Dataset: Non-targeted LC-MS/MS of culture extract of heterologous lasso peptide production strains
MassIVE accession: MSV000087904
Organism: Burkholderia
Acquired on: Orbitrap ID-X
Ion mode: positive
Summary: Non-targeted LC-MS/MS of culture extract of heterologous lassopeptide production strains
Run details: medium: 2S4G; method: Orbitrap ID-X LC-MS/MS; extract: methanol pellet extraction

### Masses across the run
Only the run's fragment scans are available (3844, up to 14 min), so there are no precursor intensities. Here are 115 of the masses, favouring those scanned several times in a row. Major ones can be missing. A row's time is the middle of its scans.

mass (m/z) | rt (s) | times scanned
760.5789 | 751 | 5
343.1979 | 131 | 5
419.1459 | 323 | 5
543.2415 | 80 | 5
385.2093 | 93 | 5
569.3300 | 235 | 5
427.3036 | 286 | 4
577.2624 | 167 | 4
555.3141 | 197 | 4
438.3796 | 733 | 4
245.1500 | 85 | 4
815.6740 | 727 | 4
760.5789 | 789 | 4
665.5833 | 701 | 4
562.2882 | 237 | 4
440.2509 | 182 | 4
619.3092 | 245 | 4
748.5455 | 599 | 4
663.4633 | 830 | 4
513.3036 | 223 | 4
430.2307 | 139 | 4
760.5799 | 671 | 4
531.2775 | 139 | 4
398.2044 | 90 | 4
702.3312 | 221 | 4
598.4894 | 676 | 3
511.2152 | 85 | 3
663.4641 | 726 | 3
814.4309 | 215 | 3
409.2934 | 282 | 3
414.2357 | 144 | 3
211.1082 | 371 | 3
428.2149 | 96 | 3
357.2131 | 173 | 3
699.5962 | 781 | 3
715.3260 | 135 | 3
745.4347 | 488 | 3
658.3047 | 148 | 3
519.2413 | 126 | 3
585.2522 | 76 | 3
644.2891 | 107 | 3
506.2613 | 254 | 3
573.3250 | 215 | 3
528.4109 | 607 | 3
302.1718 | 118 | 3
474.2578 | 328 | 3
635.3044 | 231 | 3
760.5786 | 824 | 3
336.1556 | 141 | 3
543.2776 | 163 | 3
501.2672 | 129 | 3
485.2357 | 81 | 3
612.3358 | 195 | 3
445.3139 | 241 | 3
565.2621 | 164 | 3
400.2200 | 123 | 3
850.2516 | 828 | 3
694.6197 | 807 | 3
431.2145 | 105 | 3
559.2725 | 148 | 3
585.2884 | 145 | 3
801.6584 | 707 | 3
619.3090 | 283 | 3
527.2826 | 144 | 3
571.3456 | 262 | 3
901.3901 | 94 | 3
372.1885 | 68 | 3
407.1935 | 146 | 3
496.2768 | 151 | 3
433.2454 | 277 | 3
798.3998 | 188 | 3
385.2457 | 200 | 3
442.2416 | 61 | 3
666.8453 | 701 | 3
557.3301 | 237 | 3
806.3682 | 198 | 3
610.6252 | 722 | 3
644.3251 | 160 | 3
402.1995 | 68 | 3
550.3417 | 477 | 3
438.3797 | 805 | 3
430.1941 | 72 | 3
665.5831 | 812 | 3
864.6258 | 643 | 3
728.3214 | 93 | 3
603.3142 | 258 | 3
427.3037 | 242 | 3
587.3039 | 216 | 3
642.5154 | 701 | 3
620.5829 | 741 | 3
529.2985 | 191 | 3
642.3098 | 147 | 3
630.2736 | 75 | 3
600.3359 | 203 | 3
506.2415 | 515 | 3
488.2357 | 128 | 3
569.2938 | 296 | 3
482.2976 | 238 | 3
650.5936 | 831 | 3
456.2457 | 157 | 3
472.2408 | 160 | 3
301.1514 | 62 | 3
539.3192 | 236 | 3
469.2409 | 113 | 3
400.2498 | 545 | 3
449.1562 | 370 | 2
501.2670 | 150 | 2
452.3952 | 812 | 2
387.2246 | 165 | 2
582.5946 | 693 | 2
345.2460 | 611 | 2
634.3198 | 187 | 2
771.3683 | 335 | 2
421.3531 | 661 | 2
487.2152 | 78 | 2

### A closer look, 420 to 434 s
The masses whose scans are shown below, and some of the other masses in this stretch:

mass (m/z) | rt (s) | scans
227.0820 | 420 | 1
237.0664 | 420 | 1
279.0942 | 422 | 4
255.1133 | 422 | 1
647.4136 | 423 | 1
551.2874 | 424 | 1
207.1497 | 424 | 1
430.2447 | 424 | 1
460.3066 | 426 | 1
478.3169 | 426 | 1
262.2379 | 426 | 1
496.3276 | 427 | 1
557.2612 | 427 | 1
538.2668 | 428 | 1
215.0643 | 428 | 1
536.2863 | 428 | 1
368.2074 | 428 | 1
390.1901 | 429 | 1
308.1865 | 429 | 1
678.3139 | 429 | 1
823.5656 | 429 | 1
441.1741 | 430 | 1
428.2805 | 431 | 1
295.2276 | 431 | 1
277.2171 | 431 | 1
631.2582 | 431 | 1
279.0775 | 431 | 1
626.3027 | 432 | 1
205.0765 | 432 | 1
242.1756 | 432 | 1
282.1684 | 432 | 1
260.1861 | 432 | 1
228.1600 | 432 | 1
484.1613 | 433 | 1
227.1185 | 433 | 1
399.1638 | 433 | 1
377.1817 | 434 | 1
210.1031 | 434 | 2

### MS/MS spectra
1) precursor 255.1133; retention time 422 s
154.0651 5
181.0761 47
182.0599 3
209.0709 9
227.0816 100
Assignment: Likely formula C15H14N2O2 ([M+H]+, ion C15H15N2O2+).
Annotated peaks: 227.0816 C13H11N2O2+; 209.0709 C13H9N2O+; 181.0761 C12H9N2+; 154.0651 C11H8N+

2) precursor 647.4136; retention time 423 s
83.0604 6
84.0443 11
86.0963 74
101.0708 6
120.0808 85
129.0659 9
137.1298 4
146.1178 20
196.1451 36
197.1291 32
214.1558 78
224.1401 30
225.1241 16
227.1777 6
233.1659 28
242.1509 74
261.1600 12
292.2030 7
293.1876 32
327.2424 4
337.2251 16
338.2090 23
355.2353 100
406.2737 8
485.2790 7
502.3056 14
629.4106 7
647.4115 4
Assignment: Likely formula C33H54N6O7 ([M+H]+, ion C33H55N6O7+).
Annotated peaks: 647.4115 C33H55N6O7+ precursor; 502.3056 C31H40N3O3+; 485.2790 C31H37N2O3+; 406.2737 C27H36NO2+; 327.2424 C21H31N2O+; 293.1876 C19H23N3+•; 292.2030 C16H26N3O2+; 261.1600 C15H21N2O2+; 242.1509 C11H20N3O3+; 233.1659 C14H21N2O+; 225.1241 C11H17N2O3+; 224.1401 C11H18N3O2+; 214.1558 C10H20N3O2+; 197.1291 C10H17N2O2+; 196.1451 C10H18N3O+; 146.1178 C7H16NO2+; 129.0659 C5H9N2O2+; 120.0808 C8H10N+; 101.0708 C4H9N2O+; 86.0963 C5H12N+; 84.0443 C4H6NO+; 83.0604 C4H7N2+
Ranked candidates for C33H54N6O7 [M+H]+: CCC(C)C(NC(=O)C(Cc1ccccc1)NC(=O)C(CCC(N)=O)NC(=O)C(N)CC(C)C)C(=O)NC(C(=O)OC)C(C)CC (in silico) 0.11; not listed 0.89

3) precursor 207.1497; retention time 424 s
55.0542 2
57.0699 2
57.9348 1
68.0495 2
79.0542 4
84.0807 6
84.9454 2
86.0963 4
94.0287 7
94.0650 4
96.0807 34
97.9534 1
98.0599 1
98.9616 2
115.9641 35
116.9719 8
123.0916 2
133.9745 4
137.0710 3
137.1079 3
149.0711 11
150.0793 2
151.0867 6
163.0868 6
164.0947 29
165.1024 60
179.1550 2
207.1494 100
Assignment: Likely formula C12H18N2O ([M+H]+, ion C12H19N2O+).
Annotated peaks: 207.1494 C12H19N2O+ precursor; 165.1024 C9H13N2O+; 164.0947 C9H12N2O+•; 163.0868 C9H11N2O+; 151.0867 C8H11N2O+; 149.0711 C8H9N2O+; 137.1079 C8H13N2+; 137.0710 C7H9N2O+; 96.0807 C6H10N+; 94.0650 C6H8N+; 94.0287 C5H4NO+; 86.0963 C5H12N+; 84.0807 C5H10N+; 79.0542 C6H7+
Ranked candidates for C12H18N2O [M+H]+: Monarubin A, C=C(CC)c1cnc(CC(C)C)c(=O)[nH]1 0.28; not listed 0.72

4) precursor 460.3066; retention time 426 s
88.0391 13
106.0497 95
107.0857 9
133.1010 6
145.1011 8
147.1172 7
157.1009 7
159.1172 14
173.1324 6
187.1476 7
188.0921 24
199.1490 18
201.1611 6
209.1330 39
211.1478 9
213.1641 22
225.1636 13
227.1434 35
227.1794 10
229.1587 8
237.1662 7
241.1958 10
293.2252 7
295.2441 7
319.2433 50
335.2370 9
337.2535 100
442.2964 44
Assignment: Level 2: Ser-CA | C27H45NO7 | [M+H-2H2O]+ | CC(CCC(=O)NC(CO)C(=O)O)C1CCC2C3C(O)CC4CC(O)CCC4(C)C3CC(O)C12C. (Lipids and lipid-like molecules / Steroids and steroid derivatives).
Annotated peaks: 442.2964 C27H40NO4+; 337.2535 C24H33O+; 319.2433 C24H31+; 241.1958 C18H25+; 229.1587 C16H21O+; 227.1794 C17H23+; 227.1434 C16H19O+; 225.1636 C17H21+; 213.1641 C16H21+; 211.1478 C16H19+; 209.1330 C16H17+; 199.1490 C15H19+; 188.0921 C8H14NO4+ (*C(C)CCC(=O)NC(CO)C(=O)O); 187.1476 C14H19+; 159.1172 C12H15+; 157.1009 C12H13+; 147.1172 C11H15+; 145.1011 C11H13+; 133.1010 C10H13+; 107.0857 C8H11+; 106.0497 C3H8NO3+; 88.0391 C3H6NO2+

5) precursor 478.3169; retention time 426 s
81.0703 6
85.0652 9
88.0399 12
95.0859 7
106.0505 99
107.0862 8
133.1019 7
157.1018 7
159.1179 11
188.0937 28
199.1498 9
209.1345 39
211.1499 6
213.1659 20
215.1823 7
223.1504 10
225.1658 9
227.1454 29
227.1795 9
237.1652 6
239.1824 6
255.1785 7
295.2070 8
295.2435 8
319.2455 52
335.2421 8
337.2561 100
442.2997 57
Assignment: Appears at about the same time as scan 4, and together they fit one molecule, C27H45NO7, as [M+H-2H2O]+ there and [M+H-H2O]+ here. That would make the ion C27H44NO6+.

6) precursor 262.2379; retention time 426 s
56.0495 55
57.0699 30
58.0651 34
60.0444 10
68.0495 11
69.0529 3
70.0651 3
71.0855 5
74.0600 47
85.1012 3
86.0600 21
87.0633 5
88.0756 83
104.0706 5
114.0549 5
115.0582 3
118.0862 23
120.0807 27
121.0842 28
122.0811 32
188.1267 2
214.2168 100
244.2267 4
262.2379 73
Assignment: Ion formula C14H32NO3+; adduct and structure open.
Annotated peaks: 262.2379 C14H32NO3+ precursor; 244.2267 C14H30NO2+; 214.2168 C13H28NO+; 122.0811 C4H12NO3+; 118.0862 C5H12NO2+; 104.0706 C4H10NO2+; 88.0756 C4H10NO+; 86.0600 C4H8NO+; 74.0600 C3H8NO+; 71.0855 C5H11+; 68.0495 C4H6N+; 60.0444 C2H6NO+; 58.0651 C3H8N+; 57.0699 C4H9+; 56.0495 C3H6N+

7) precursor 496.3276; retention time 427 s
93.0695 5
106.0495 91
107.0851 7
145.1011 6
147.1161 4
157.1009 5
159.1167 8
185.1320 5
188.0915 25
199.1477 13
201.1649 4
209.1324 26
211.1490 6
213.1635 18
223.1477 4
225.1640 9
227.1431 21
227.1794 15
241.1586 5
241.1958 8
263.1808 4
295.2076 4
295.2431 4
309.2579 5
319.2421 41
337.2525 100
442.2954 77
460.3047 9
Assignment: Appears at about the same time as scan 4, and together they fit one molecule, C27H45NO7, as [M+H-2H2O]+ there and [M+H]+ here. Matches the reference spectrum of Ser-CA. Formula C27H45NO7, ion [M+H]+, structure CC(CCC(=O)NC(CO)C(=O)O)C1CCC2C3C(O)CC4CC(O)CCC4(C)C3CC(O)C12C.
Annotated peaks: 460.3047 C27H42NO5+; 442.2954 C27H40NO4+; 337.2525 C24H33O+; 319.2421 C24H31+; 241.1958 C18H25+; 241.1586 C17H21O+; 227.1794 C17H23+; 227.1431 C16H19O+; 225.1640 C17H21+; 223.1477 C17H19+; 213.1635 C16H21+; 211.1490 C16H19+; 209.1324 C16H17+; 199.1477 C15H19+; 188.0915 C8H14NO4+ (*C(C)CCC(=O)NC(CO)C(=O)O); 185.1320 C14H17+; 159.1167 C12H15+; 157.1009 C12H13+; 147.1161 C11H15+; 145.1011 C11H13+; 107.0851 C8H11+; 106.0495 C3H8NO3+

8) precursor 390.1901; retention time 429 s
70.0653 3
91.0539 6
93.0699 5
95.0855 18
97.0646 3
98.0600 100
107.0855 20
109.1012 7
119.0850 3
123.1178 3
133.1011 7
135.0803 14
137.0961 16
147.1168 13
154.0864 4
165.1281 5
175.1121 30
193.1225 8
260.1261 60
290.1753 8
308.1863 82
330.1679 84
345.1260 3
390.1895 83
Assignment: Ion formula probably C21H28NO6+.
Annotated peaks: 390.1895 C21H28NO6+ precursor; 308.1863 C17H26NO4+; 290.1753 C17H24NO3+; 193.1225 C12H17O2+; 175.1121 C12H15O+; 165.1281 C11H17O+; 154.0864 C8H12NO2+; 147.1168 C11H15+; 137.0961 C9H13O+; 135.0803 C9H11O+; 133.1011 C10H13+; 109.1012 C8H13+; 107.0855 C8H11+; 98.0600 C5H8NO+; 95.0855 C7H11+; 93.0699 C7H9+; 91.0539 C7H7+

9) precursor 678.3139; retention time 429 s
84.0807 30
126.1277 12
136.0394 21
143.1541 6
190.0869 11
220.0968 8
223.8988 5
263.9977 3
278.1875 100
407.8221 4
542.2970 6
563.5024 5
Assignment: By mass alone: 143.1541 C8H19N2+, 126.1277 C8H16N+, 84.0807 C5H10N+. Possible markers: 84.0807 (lysine or pipecolate immonium). Formula candidates: C34H48NO13+, score 0.39.

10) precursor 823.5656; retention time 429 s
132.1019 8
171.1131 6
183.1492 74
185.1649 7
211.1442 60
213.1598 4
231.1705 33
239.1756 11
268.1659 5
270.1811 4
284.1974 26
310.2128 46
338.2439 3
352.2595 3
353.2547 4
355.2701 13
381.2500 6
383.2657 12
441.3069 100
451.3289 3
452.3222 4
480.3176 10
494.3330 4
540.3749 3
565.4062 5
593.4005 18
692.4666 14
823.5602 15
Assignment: By mass alone: 171.1131 C8H15N2O2+, 132.1019 C6H14NO2+.

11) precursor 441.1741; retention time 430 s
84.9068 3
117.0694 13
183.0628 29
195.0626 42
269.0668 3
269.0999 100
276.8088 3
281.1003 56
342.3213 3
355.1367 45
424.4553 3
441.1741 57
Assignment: Formula candidates: C19H30NaO10+, score 0.63. The first would be C19H30O10 as [M+Na]+. Assuming C19H30NaO10+: assigned product ions: 355.1367 C15H24NaO8+, 281.1003 C12H18NaO6+, 269.0999 C11H18NaO6+, 195.0626 C8H12NaO4+, 183.0628 C7H12NaO4+, 117.0694 C9H9+.

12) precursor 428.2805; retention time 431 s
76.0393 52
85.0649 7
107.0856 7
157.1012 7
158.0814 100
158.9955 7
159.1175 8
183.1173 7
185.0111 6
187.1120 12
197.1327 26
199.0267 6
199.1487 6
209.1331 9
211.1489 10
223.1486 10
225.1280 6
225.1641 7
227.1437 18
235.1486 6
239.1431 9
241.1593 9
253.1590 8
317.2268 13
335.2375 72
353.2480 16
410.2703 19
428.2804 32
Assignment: Tentatively 7-oxo-glycodeoxycholate, CC(CCC(=O)NCC(=O)O)C1CCC2C3C(=O)CC4CC(O)CCC4(C)C3CC(O)C12C or a related isomer (C26H41NO6, [M+H-2H2O]+). Likely class: Steroids and steroid derivatives.
Annotated peaks: 428.2804 C26H38NO4+ precursor; 410.2703 C26H36NO3+; 353.2480 C24H33O2+; 335.2375 C24H31O+; 317.2268 C24H29+; 253.1590 C18H21O+; 241.1593 C17H21O+; 239.1431 C17H19O+; 235.1486 C18H19+; 227.1437 C16H19O+; 225.1641 C17H21+; 225.1280 C16H17O+; 223.1486 C17H19+; 211.1489 C16H19+; 209.1331 C16H17+; 199.1487 C15H19+; 197.1327 C15H17+; 187.1120 C13H15O+; 183.1173 C14H15+; 159.1175 C12H15+; 158.0814 C7H12NO3+; 157.1012 C12H13+; 107.0856 C8H11+; 85.0649 C5H9O+; 76.0393 C2H6NO2+
Ranked candidates for C26H41NO6 [M+H-2H2O]+: 7-oxo-glycodeoxycholate, CC(CCC(=O)NCC(=O)O)C1CCC2C3C(=O)CC4CC(O)CCC4(C)C3CC(O)C12C 0.41; not listed 0.59

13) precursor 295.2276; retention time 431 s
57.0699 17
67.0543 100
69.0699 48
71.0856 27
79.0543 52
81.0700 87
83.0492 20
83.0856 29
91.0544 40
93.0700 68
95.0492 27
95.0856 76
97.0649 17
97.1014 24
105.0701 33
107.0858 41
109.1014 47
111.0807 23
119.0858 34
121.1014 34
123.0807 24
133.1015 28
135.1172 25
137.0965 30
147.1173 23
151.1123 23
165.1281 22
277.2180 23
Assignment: Ion formula C18H31O3+; adduct and structure open.
Annotated peaks: 165.1281 C11H17O+; 151.1123 C10H15O+; 147.1173 C11H15+; 137.0965 C9H13O+; 135.1172 C10H15+; 133.1015 C10H13+; 123.0807 C8H11O+; 121.1014 C9H13+; 119.0858 C9H11+; 111.0807 C7H11O+; 109.1014 C8H13+; 107.0858 C8H11+; 105.0701 C8H9+; 97.1014 C7H13+; 97.0649 C6H9O+; 95.0856 C7H11+; 95.0492 C6H7O+; 93.0700 C7H9+; 91.0544 C7H7+; 83.0856 C6H11+; 83.0492 C5H7O+; 81.0700 C6H9+; 79.0543 C6H7+; 71.0856 C5H11+; 69.0699 C5H9+; 67.0543 C5H7+; 57.0699 C4H9+

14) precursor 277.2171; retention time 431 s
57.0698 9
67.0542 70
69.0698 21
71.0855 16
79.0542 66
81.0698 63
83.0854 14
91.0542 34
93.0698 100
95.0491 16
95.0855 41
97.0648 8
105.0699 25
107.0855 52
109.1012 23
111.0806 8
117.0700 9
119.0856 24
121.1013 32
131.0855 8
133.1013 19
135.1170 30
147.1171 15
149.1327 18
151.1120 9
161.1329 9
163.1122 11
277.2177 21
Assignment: Ion formula C18H29O2+; adduct and structure open.
Annotated peaks: 277.2177 C18H29O2+ precursor; 163.1122 C11H15O+; 161.1329 C12H17+; 151.1120 C10H15O+; 149.1327 C11H17+; 147.1171 C11H15+; 135.1170 C10H15+; 133.1013 C10H13+; 131.0855 C10H11+; 121.1013 C9H13+; 119.0856 C9H11+; 117.0700 C9H9+; 111.0806 C7H11O+; 109.1012 C8H13+; 107.0855 C8H11+; 105.0699 C8H9+; 97.0648 C6H9O+; 95.0855 C7H11+; 95.0491 C6H7O+; 93.0698 C7H9+; 91.0542 C7H7+; 83.0854 C6H11+; 81.0698 C6H9+; 79.0542 C6H7+; 71.0855 C5H11+; 69.0698 C5H9+; 67.0542 C5H7+; 57.0698 C4H9+

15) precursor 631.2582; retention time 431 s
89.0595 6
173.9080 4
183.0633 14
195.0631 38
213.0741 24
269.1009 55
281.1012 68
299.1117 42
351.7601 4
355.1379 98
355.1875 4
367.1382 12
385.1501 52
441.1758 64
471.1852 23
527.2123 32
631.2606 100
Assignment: Likely formula C27H44O15 ([M+Na]+, ion C27H44NaO15+). Likely class: Carboxylic acids and derivatives.
Annotated peaks: 631.2606 C27H44NaO15+ precursor; 527.2123 C25H35O12+; 441.1758 C21H29O10+; 385.1501 C18H25O9+; 367.1382 C18H23O8+; 355.1875 C20H28NaO4+; 355.1379 C17H23O8+; 299.1117 C14H19O7+; 281.1012 C14H17O6+; 213.0741 C8H14NaO5+; 195.0631 C8H12NaO4+; 183.0633 C7H12NaO4+; 89.0595 C4H9O2+
Ranked candidates for C27H44O15 [M+Na]+: CC(O)CC(=O)OC(C)CC(=O)OC(C)CC(=O)OC(C)CC(=O)OC(C)CC(=O)OC(C)CC(=O)OCC(O)CO (in silico) 0.16; CC(O)CC(=O)OC(C)CC(=O)OC(C)CC(=O)OCC(O)COC(=O)CC(C)OC(=O)CC(C)OC(=O)CC(C)O 0.04; not listed 0.80

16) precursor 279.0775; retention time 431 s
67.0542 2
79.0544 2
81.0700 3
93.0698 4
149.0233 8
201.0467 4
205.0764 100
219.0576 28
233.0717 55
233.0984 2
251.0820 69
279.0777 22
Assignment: Likely formula C16H10N2O3 ([M+H]+, ion C16H11N2O3+).
Annotated peaks: 279.0777 C16H11N2O3+ precursor; 251.0820 C15H11N2O2+; 233.0717 C15H9N2O+; 205.0764 C14H9N2+; 149.0233 C8H5O3+
Ranked candidates for C16H10N2O3 [M+H]+: 1-(furan-3-yl)-9H-pyrido[3,4-b]indole-3-carboxylic acid, O=C(O)c1cc2c([nH]c3ccccc32)c(-c2ccoc2)n1 0.24; Dehydroxymethylflazine, O=C(O)c1cc2c([nH]c3ccccc32)c(-c2ccco2)n1 0.23; O=C(O)C(=O)c1c[nH]c2c1ccc1c3ccccc3[nH]c12 0.04; 11-oxo-5,10-dihydroindolo[3,2-b]quinoline-9-carboxylic acid, O=C(O)c1cccc2c1[nH]c1c(=O)c3ccccc3[nH]c12 0.03; not listed 0.46

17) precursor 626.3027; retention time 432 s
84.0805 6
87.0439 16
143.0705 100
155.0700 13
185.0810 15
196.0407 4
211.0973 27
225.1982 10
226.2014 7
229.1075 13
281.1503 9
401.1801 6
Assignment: Elutes with scan 15, and the two masses fit one molecule, C27H44O15, as [M+Na]+ there and [M+NH4]+ here. So this ion is probably C27H48NO15+.
Annotated peaks: 401.1801 C19H29O9+; 229.1075 C11H17O5+; 211.0973 C11H15O4+; 185.0810 C9H13O4+; 155.0700 C8H11O3+; 143.0705 C7H11O3+; 87.0439 C4H7O2+

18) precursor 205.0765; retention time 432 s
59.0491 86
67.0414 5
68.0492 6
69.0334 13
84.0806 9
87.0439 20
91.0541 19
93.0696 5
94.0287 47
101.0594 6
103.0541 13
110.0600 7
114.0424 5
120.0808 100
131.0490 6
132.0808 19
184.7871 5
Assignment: By mass alone: 110.0600 C6H8NO+, 103.0541 C8H7+, 93.0696 C7H9+, 91.0541 C7H7+, 84.0806 C5H10N+, 68.0492 C4H6N+. Possible markers: 91.0541 (benzyl or tropylium).

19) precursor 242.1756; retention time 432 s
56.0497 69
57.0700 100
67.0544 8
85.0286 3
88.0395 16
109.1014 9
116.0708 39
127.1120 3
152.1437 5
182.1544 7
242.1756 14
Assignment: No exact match. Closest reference: Leu-C8:0, CCCCCCCC(=O)NC(CC(C)C)C(=O)O ([M+H]+ 258.2064), shifted by -16.0313 (-CH4). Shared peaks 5, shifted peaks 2. Likely C13H23NO3, observed as [M+H]+. The formula is firmer than the structure.
Annotated peaks: 242.1756 C13H24NO3+ precursor; 127.1120 C8H15O+; 116.0708 C5H10NO2+; 109.1014 C8H13+; 67.0544 C5H7+; 57.0700 C4H9+; 56.0497 C3H6N+

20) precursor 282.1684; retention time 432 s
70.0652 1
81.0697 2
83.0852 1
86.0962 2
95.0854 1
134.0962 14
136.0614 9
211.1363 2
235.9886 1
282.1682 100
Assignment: Likely formula C13H25NO4 ([M+Na]+, ion C13H25NNaO4+). Likely class: Carboxylic acids and derivatives. This ion alone may not settle the call.
Annotated peaks: 282.1682 C13H25NNaO4+ precursor; 136.0614 C4H10NO4+; 134.0962 C9H12N+; 95.0854 C7H11+; 86.0962 C5H12N+; 83.0852 C6H11+; 81.0697 C6H9+; 70.0652 C4H8N+

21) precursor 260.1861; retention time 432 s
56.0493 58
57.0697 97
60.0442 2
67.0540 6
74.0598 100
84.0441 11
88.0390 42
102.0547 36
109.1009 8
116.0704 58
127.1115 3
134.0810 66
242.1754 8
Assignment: Elutes with scan 20, and together they fit one molecule, C13H25NO4, as [M+Na]+ there and [M+H]+ here. So this ion is probably C13H26NO4+.
Annotated peaks: 242.1754 C13H24NO3+; 134.0810 C5H12NO3+; 127.1115 C8H15O+; 116.0704 C5H10NO2+; 109.1009 C8H13+; 102.0547 C4H8NO2+; 88.0390 C3H6NO2+; 84.0441 C4H6NO+; 74.0598 C3H8NO+; 67.0540 C5H7+; 57.0697 C4H9+; 56.0493 C3H6N+

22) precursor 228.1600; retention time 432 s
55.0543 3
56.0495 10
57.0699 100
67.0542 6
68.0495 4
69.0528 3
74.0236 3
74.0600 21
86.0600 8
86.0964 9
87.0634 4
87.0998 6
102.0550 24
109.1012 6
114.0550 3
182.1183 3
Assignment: Likely formula C12H21NO3 ([M+H]+, ion C12H22NO3+). Likely class: Carboxylic acids and derivatives.
Annotated peaks: 109.1012 C8H13+; 102.0550 C4H8NO2+; 86.0964 C5H12N+; 86.0600 C4H8NO+; 74.0600 C3H8NO+; 68.0495 C4H6N+; 67.0542 C5H7+; 57.0699 C4H9+; 56.0495 C3H6N+

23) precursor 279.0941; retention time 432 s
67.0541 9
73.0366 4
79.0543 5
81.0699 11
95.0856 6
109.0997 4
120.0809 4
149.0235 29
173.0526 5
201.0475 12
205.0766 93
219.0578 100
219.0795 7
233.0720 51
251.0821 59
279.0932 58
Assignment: Ion formula probably C18H16OP+. A better scan would help confirm this. Some main peaks are unassigned, so the spectrum may be mixed.

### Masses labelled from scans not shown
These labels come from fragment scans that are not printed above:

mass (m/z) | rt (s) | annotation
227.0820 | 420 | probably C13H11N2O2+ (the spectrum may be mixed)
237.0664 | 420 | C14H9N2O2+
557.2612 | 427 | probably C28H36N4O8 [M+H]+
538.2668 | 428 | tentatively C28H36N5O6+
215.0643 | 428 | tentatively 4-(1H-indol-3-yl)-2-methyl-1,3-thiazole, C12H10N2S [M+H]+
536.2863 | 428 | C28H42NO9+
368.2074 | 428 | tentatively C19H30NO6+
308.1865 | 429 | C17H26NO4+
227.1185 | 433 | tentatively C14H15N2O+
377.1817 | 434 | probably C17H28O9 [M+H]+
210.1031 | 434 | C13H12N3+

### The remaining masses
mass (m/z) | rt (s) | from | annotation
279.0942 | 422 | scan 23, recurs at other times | tentatively C18H16OP+ (the spectrum may be mixed) (perhaps background, or a peak's tail)
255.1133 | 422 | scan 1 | probably C15H14N2O2 [M+H]+
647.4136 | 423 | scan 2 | probably C33H54N6O7 [M+H]+
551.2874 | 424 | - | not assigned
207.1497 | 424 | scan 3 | probably C12H18N2O [M+H]+
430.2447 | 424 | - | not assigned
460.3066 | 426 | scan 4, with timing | probably [M+H-2H2O]+ of the molecule that gives 496.3276 (putatively Ser-CA)
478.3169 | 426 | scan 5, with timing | probably [M+H-H2O]+ of the molecule that gives 496.3276 (putatively Ser-CA)
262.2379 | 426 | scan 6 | C14H32NO3+
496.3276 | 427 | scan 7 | putatively Ser-CA, C27H45NO7 [M+H]+
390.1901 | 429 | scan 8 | tentatively C21H28NO6+
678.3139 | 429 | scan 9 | not assigned
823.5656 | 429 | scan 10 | not assigned
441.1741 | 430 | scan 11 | not assigned
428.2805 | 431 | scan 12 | tentatively 7-oxo-glycodeoxycholate or an isomer, C26H41NO6 [M+H-2H2O]+
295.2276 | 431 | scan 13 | C18H31O3+
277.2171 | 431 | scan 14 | C18H29O2+
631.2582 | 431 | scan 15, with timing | probably [M+Na]+ of the molecule that gives 626.3027 (C27H44O15)
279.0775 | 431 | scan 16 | probably C16H10N2O3 [M+H]+
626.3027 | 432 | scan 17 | probably C27H44O15 [M+NH4]+
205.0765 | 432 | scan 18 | not assigned
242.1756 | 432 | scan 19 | probably C13H23NO3 [M+H]+
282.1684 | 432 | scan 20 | probably C13H25NO4 [M+Na]+
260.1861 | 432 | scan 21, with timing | probably [M+H]+ of the molecule that gives 282.1684 (C13H25NO4)
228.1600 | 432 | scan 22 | probably C12H21NO3 [M+H]+
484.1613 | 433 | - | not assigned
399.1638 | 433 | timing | probably [M+Na]+ of the molecule that gives 377.1817 (C17H28O9)

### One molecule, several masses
- At 427 s, 3 masses probably come from one molecule, putatively Ser-CA (C27H45NO7): 496.3276 [M+H]+, 478.3169 [M+H-H2O]+ and 460.3066 [M+H-2H2O]+.
- At 432 s, 2 masses probably come from one molecule, C27H44O15: 626.3027 [M+NH4]+ and 631.2582 [M+Na]+.
- At 432 s, 2 masses probably come from one molecule, C13H25NO4: 282.1684 [M+Na]+ and 260.1861 [M+H]+.
- At 434 s, 2 masses probably come from one molecule, C17H28O9: 377.1817 [M+H]+ and 399.1638 [M+Na]+.